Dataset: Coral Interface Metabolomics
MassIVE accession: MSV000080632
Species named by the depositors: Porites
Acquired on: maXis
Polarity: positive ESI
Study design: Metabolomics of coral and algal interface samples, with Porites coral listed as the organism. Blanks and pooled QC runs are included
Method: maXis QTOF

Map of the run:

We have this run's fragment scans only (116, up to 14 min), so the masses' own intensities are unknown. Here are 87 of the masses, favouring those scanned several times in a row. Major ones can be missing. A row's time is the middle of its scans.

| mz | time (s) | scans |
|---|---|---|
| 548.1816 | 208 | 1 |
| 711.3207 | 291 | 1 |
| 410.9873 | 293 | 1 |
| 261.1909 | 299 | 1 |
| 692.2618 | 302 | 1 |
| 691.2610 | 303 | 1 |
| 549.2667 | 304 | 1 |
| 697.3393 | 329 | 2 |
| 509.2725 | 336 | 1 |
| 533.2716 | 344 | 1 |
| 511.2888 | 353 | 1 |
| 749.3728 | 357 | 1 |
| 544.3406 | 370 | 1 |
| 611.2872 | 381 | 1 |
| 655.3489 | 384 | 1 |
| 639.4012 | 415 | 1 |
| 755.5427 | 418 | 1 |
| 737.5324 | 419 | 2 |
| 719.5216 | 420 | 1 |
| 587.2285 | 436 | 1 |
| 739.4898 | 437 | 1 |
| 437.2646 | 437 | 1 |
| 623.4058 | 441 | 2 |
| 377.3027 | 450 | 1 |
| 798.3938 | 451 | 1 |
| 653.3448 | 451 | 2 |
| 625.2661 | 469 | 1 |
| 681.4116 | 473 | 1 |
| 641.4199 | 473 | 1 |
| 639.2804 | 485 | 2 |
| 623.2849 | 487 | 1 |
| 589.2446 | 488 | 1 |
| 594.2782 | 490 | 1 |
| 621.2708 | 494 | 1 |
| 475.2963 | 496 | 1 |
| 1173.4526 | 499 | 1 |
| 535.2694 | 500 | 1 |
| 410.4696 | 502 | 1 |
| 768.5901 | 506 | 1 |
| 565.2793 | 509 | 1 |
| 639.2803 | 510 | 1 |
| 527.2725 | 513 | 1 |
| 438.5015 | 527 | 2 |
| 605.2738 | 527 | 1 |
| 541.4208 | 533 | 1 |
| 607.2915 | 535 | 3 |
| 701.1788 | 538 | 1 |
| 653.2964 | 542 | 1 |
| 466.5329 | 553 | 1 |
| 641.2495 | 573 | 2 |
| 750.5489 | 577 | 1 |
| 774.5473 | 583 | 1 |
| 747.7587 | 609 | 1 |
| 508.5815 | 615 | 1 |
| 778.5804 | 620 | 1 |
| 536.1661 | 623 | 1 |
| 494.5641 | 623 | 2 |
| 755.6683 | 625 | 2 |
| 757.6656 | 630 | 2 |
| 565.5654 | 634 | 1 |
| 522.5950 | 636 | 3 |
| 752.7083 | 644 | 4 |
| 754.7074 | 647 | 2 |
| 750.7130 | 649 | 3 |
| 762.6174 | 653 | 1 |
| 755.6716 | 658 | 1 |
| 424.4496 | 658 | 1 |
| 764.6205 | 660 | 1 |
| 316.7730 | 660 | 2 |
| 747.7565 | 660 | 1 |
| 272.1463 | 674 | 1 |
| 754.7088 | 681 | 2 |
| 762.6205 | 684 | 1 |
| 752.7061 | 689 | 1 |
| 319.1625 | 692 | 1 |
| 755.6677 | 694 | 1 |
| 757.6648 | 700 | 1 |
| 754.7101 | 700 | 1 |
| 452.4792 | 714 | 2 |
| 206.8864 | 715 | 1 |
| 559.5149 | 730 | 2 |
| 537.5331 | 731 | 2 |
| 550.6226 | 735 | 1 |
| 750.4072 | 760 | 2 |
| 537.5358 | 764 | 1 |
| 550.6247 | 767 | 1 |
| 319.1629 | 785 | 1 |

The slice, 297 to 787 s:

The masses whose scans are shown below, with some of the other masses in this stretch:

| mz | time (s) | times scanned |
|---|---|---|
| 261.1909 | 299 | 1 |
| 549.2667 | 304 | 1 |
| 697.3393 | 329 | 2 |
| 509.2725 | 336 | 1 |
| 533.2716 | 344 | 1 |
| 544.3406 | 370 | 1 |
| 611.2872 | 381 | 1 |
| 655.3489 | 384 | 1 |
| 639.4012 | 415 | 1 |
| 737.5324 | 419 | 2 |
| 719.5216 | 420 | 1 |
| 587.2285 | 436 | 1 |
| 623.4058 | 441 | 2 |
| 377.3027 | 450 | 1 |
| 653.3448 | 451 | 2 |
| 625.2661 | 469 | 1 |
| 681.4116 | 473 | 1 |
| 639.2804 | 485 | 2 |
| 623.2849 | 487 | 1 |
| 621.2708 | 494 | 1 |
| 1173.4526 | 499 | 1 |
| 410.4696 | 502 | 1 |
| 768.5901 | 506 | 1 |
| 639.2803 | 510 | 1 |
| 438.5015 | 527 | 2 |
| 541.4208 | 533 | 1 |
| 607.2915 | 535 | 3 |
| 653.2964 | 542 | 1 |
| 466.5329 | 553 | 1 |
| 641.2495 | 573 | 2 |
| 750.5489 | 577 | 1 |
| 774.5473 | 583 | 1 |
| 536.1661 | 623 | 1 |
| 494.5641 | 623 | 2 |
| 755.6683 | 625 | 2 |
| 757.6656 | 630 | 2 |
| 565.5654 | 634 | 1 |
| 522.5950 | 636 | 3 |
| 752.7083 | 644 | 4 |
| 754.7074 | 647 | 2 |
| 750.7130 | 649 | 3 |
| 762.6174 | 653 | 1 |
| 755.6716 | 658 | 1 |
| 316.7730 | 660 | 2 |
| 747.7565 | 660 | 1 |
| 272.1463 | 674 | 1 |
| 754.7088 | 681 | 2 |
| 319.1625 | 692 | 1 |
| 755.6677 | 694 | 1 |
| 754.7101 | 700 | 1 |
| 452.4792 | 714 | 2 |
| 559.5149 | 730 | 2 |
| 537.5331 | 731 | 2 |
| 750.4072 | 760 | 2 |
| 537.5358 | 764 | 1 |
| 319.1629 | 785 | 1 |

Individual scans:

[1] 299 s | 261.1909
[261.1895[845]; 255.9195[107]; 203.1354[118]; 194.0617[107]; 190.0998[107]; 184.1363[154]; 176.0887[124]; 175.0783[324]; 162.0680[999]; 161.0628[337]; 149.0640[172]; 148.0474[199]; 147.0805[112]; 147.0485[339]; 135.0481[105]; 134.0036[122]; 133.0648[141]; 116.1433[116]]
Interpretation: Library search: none. No confident formula. Small ions: 116.1433 C7H18N+.

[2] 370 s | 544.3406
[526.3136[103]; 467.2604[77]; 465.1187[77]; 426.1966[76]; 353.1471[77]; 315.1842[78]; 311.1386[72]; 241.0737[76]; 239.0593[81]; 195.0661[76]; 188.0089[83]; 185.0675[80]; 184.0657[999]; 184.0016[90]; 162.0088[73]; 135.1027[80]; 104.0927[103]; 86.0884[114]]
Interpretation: Best ion formula, uncertain: C28H51NO7P+. This scan alone may not settle the call.
Peak formulas, by exact mass:
- 195.0661: C10H11O4+

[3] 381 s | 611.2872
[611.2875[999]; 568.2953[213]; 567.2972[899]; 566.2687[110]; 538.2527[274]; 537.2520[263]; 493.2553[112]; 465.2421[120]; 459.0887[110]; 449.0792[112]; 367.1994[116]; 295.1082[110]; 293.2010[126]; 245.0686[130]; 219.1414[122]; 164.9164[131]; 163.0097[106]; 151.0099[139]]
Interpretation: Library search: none. No confident formula. Mass differences fit CO2 to 567.2972, CH3NO to 566.2687.

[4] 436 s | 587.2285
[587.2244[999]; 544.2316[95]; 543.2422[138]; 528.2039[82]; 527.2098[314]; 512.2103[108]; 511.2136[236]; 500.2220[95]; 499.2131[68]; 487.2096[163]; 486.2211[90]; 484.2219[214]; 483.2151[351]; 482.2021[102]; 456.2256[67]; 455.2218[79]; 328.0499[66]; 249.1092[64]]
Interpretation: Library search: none. Candidate ion formulas, none certain: C30H34F3N4O3S+, score 0.12. Mass differences fit C2H4O2 to 527.2098.

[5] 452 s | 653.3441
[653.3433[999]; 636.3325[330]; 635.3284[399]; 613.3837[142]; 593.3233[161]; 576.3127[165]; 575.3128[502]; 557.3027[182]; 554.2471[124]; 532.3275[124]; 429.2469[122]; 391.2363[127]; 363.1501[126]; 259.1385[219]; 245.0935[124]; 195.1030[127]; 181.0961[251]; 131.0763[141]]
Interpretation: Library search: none. No confident formula. Mass differences fit C2H4O2 to 593.3233.

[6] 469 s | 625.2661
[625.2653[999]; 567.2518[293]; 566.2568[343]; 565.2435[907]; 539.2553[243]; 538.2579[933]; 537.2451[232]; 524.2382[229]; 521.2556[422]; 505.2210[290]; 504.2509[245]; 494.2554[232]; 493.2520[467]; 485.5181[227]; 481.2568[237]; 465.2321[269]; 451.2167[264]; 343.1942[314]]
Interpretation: Best ion formula, uncertain: C35H37N4O7+.
Peak formulas, by exact mass:
- 625.2653: C35H37N4O7+ precursor
- 567.2518: C34H35N2O6+
- 565.2435: C33H33N4O5+
- 539.2553: C33H35N2O5+
- 538.2579: C34H36NO5+
- 343.1942: C24H25NO+•

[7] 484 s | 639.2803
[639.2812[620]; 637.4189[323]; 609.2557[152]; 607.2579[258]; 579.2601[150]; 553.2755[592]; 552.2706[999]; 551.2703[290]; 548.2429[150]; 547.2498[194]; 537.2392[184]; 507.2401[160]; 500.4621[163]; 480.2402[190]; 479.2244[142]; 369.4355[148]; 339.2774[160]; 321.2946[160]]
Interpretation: Best ion formula, uncertain: C36H39N4O7+. This scan alone may not settle the call.

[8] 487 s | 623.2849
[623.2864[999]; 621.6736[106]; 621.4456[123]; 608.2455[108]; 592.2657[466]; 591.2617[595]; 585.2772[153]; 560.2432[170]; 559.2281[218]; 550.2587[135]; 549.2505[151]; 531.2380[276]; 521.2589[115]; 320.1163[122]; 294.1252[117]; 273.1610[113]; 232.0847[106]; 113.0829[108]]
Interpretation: Best ion formula, uncertain: C36H39N4O6+. Likely class: Tetrapyrroles and derivatives.
Possible structures for C36H38N4O6 [M+H]+ (probability):
- C=Cc1c2[nH]c(c1C)C=C1NC(=C3c4[nH]c(c(C)c4C(=O)C3C(=O)OC)C=c3[nH]c(c(C=O)c3CC)=C2)C(CCC(=O)OC)C1C: 0.15
- COC(=O)CCC1=C(C)c2cc3[nH]c(cc4[nH]c(cc5nc(cc1n2)C(CCC(=O)OC)=C5C)c(C1CO1)c4C)c(C1CO1)c3C: 0.07
- COC(=O)CCC1=C(C)C2=NC1=CC1=NC(=CC3=NC(=Cc4[nH]c(c(=C(C)O)c4C)=C2)C(C(C)=O)=C3C)C(C)=C1CCC(=O)OC: 0.06
- COC(=O)CCC1=C(C)c2cc3[nH]c(cc4nc(cc5[nH]c(cc1n2)c(CCC(=O)OC)c5C)C(C1CO1)=C4C)c(C1CO1)c3C: 0.05
- something else: 0.67
Peak formulas, by exact mass:
- 623.2864: C36H39N4O6+ precursor
- 592.2657: C35H36N4O5+•
- 591.2617: C35H35N4O5+
- 550.2587: C35H36NO5+
- 549.2505: C33H33N4O4+
- 531.2380: C33H31N4O3+
- 320.1163: C19H16N2O3+•
- 273.1610: C16H21N2O2+
- 232.0847: C12H12N2O3+•
- 113.0829: C4H9N4+

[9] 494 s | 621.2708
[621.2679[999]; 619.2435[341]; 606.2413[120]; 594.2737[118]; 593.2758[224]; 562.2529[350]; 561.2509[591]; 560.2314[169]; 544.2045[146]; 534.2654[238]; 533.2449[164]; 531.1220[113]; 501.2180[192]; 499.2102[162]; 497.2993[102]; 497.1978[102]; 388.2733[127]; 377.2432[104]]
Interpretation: Best ion formula, uncertain: C36H37N4O6+. Another ion of the same compound would help confirm this.

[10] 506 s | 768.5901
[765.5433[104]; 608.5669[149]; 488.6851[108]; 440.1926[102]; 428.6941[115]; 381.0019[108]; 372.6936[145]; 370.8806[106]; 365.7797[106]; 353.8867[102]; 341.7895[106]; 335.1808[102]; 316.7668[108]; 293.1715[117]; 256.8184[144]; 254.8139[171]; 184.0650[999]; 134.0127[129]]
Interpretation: A weak lead: PC 36:2, C44H84NO8P, [M+H-H2O]+. Some main peaks are unassigned, so the spectrum may be mixed.

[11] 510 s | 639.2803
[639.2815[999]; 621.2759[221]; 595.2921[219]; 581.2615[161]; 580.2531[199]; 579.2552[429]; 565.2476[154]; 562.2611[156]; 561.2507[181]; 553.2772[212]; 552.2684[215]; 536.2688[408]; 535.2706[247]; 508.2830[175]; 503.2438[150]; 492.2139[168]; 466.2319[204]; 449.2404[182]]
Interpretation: Best ion formula, uncertain: C36H39N4O7+.

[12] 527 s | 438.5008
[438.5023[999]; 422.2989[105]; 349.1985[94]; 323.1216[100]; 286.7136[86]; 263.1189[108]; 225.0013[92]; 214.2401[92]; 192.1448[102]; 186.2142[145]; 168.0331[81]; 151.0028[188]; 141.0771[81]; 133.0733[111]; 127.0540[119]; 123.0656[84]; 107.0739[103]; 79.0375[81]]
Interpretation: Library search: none. No confident formula. Small ions: 141.0771 C5H9N4O+, 127.0540 C10H7+.

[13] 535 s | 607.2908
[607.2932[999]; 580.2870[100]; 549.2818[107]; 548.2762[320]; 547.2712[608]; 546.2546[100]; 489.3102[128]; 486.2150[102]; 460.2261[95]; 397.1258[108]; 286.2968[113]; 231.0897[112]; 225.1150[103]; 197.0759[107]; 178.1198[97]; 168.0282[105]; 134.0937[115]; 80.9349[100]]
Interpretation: Best ion formula, uncertain: C36H39N4O5+. Likely class: Tetrapyrroles and derivatives.
Peak formulas, by exact mass:
- 607.2932: C36H39N4O5+ precursor
- 548.2762: C34H36N4O3+•
- 547.2712: C34H35N4O3+
- 460.2261: C32H30NO2+
- 231.0897: C13H13NO3+•
- 225.1150: C15H15NO+•

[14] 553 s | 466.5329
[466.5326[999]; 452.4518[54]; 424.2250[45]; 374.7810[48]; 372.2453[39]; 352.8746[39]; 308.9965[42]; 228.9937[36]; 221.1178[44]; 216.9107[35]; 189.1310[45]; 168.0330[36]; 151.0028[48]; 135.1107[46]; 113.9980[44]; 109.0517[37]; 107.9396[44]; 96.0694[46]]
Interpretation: Best ion formula, uncertain: C32H68N+. This scan alone may not settle the call.

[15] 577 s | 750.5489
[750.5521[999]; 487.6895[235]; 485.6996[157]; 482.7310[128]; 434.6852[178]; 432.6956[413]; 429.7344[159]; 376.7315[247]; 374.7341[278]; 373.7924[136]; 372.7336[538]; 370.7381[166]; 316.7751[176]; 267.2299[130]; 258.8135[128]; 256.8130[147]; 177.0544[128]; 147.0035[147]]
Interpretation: The ion is C41H77NNaO9+. Another ion of the same compound would help confirm this. Some main peaks are unassigned, so the spectrum may be mixed.

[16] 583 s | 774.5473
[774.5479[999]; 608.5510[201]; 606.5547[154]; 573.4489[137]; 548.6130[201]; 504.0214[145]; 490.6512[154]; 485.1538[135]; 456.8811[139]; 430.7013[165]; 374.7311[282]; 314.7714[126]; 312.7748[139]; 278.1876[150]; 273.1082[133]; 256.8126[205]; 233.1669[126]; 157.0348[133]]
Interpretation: Best ion formula, uncertain: C43H77NNaO9+. Another ion of the same compound would help confirm this. Some main peaks are unassigned, so the spectrum may be mixed.

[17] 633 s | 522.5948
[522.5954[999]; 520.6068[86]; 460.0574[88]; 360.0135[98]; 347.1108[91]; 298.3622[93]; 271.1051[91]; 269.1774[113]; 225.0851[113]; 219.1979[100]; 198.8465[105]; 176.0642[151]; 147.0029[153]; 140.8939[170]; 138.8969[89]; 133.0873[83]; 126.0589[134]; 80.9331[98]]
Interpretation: Best ion formula, uncertain: C36H76N+. This scan alone may not settle the call.

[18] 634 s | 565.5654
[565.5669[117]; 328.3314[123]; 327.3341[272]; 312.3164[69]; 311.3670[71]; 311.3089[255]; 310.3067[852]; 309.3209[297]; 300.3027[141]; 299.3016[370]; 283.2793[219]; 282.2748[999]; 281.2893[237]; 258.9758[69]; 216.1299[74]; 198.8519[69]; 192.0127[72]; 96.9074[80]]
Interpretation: The ion is C36H73N2O2+. This scan alone may not settle the call. Some main peaks are unassigned, so the spectrum may be mixed.

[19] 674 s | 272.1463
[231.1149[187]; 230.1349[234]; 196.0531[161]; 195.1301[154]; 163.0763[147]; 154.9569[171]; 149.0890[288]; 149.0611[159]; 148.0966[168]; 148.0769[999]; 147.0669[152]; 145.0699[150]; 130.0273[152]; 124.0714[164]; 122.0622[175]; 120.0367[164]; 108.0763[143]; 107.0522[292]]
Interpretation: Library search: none. No confident formula. Small ions: 148.0966 C6H14NO3+.

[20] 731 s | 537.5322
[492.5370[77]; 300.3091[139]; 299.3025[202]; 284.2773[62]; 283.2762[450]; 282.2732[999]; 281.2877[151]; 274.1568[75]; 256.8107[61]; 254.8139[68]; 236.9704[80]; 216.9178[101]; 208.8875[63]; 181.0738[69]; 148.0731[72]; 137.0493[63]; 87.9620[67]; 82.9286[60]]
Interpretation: Best ion formula, uncertain: C34H69N2O2+. This scan alone may not settle the call. Some main peaks are unassigned, so the spectrum may be mixed.

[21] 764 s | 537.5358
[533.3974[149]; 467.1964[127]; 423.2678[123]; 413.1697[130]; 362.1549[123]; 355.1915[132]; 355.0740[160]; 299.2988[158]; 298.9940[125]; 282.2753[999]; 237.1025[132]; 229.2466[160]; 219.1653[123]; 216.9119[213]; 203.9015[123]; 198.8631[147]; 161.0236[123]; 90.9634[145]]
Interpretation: Best ion formula, uncertain: C34H69N2O2+. This scan alone may not settle the call. Some main peaks are unassigned, so the spectrum may be mixed.

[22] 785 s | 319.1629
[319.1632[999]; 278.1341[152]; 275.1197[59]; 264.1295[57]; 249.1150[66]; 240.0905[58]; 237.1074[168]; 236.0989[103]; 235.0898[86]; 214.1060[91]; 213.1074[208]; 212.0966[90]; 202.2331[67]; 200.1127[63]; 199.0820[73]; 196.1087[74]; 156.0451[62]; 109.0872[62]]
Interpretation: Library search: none. No confident formula.

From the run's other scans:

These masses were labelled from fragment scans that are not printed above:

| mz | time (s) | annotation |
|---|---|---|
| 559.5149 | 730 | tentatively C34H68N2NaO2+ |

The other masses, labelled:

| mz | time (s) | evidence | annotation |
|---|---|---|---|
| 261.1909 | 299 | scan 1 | unknown |
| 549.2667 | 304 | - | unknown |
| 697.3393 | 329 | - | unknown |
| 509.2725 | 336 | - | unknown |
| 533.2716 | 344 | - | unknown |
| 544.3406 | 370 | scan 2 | tentatively C28H51NO7P+ |
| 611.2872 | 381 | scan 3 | unknown |
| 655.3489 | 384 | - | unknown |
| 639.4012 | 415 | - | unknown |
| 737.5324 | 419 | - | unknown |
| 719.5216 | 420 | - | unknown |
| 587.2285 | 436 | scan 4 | unknown |
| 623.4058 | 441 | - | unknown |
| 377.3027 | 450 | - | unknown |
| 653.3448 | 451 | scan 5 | unknown |
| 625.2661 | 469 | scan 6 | tentatively C35H37N4O7+ |
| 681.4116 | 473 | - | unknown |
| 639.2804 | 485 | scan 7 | tentatively C36H39N4O7+ |
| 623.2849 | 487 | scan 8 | tentatively C36H39N4O6+ |
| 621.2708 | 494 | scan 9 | tentatively C36H37N4O6+ |
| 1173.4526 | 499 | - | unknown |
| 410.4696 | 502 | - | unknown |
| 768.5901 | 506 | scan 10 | tentatively PC 36:2, C44H84NO8P [M+H-H2O]+ (the spectrum may be mixed) |
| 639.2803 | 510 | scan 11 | tentatively C36H39N4O7+ |
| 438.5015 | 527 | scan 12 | unknown |
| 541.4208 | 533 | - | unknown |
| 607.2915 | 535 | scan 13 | tentatively C36H39N4O5+ |
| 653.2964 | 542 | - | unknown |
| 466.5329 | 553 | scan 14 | tentatively C32H68N+ |
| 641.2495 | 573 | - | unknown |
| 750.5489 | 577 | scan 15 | probably C41H77NNaO9+ (the spectrum may be mixed) |
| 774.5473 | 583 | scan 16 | tentatively C43H77NNaO9+ (the spectrum may be mixed) |
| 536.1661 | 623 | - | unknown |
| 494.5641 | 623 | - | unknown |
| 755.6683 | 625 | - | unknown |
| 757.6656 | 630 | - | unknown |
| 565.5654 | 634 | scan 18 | probably C36H73N2O2+ (the spectrum may be mixed) |
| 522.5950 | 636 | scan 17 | tentatively C36H76N+ |
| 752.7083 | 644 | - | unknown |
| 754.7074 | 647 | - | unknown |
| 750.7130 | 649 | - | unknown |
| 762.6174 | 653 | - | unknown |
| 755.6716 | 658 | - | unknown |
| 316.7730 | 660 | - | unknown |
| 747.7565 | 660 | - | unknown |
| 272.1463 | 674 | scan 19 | unknown |
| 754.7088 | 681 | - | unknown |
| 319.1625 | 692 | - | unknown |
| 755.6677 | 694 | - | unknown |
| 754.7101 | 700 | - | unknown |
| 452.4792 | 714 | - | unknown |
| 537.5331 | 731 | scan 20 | tentatively C34H69N2O2+ (the spectrum may be mixed) |
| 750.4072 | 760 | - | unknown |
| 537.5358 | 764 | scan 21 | tentatively C34H69N2O2+ (the spectrum may be mixed) |
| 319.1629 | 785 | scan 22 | unknown |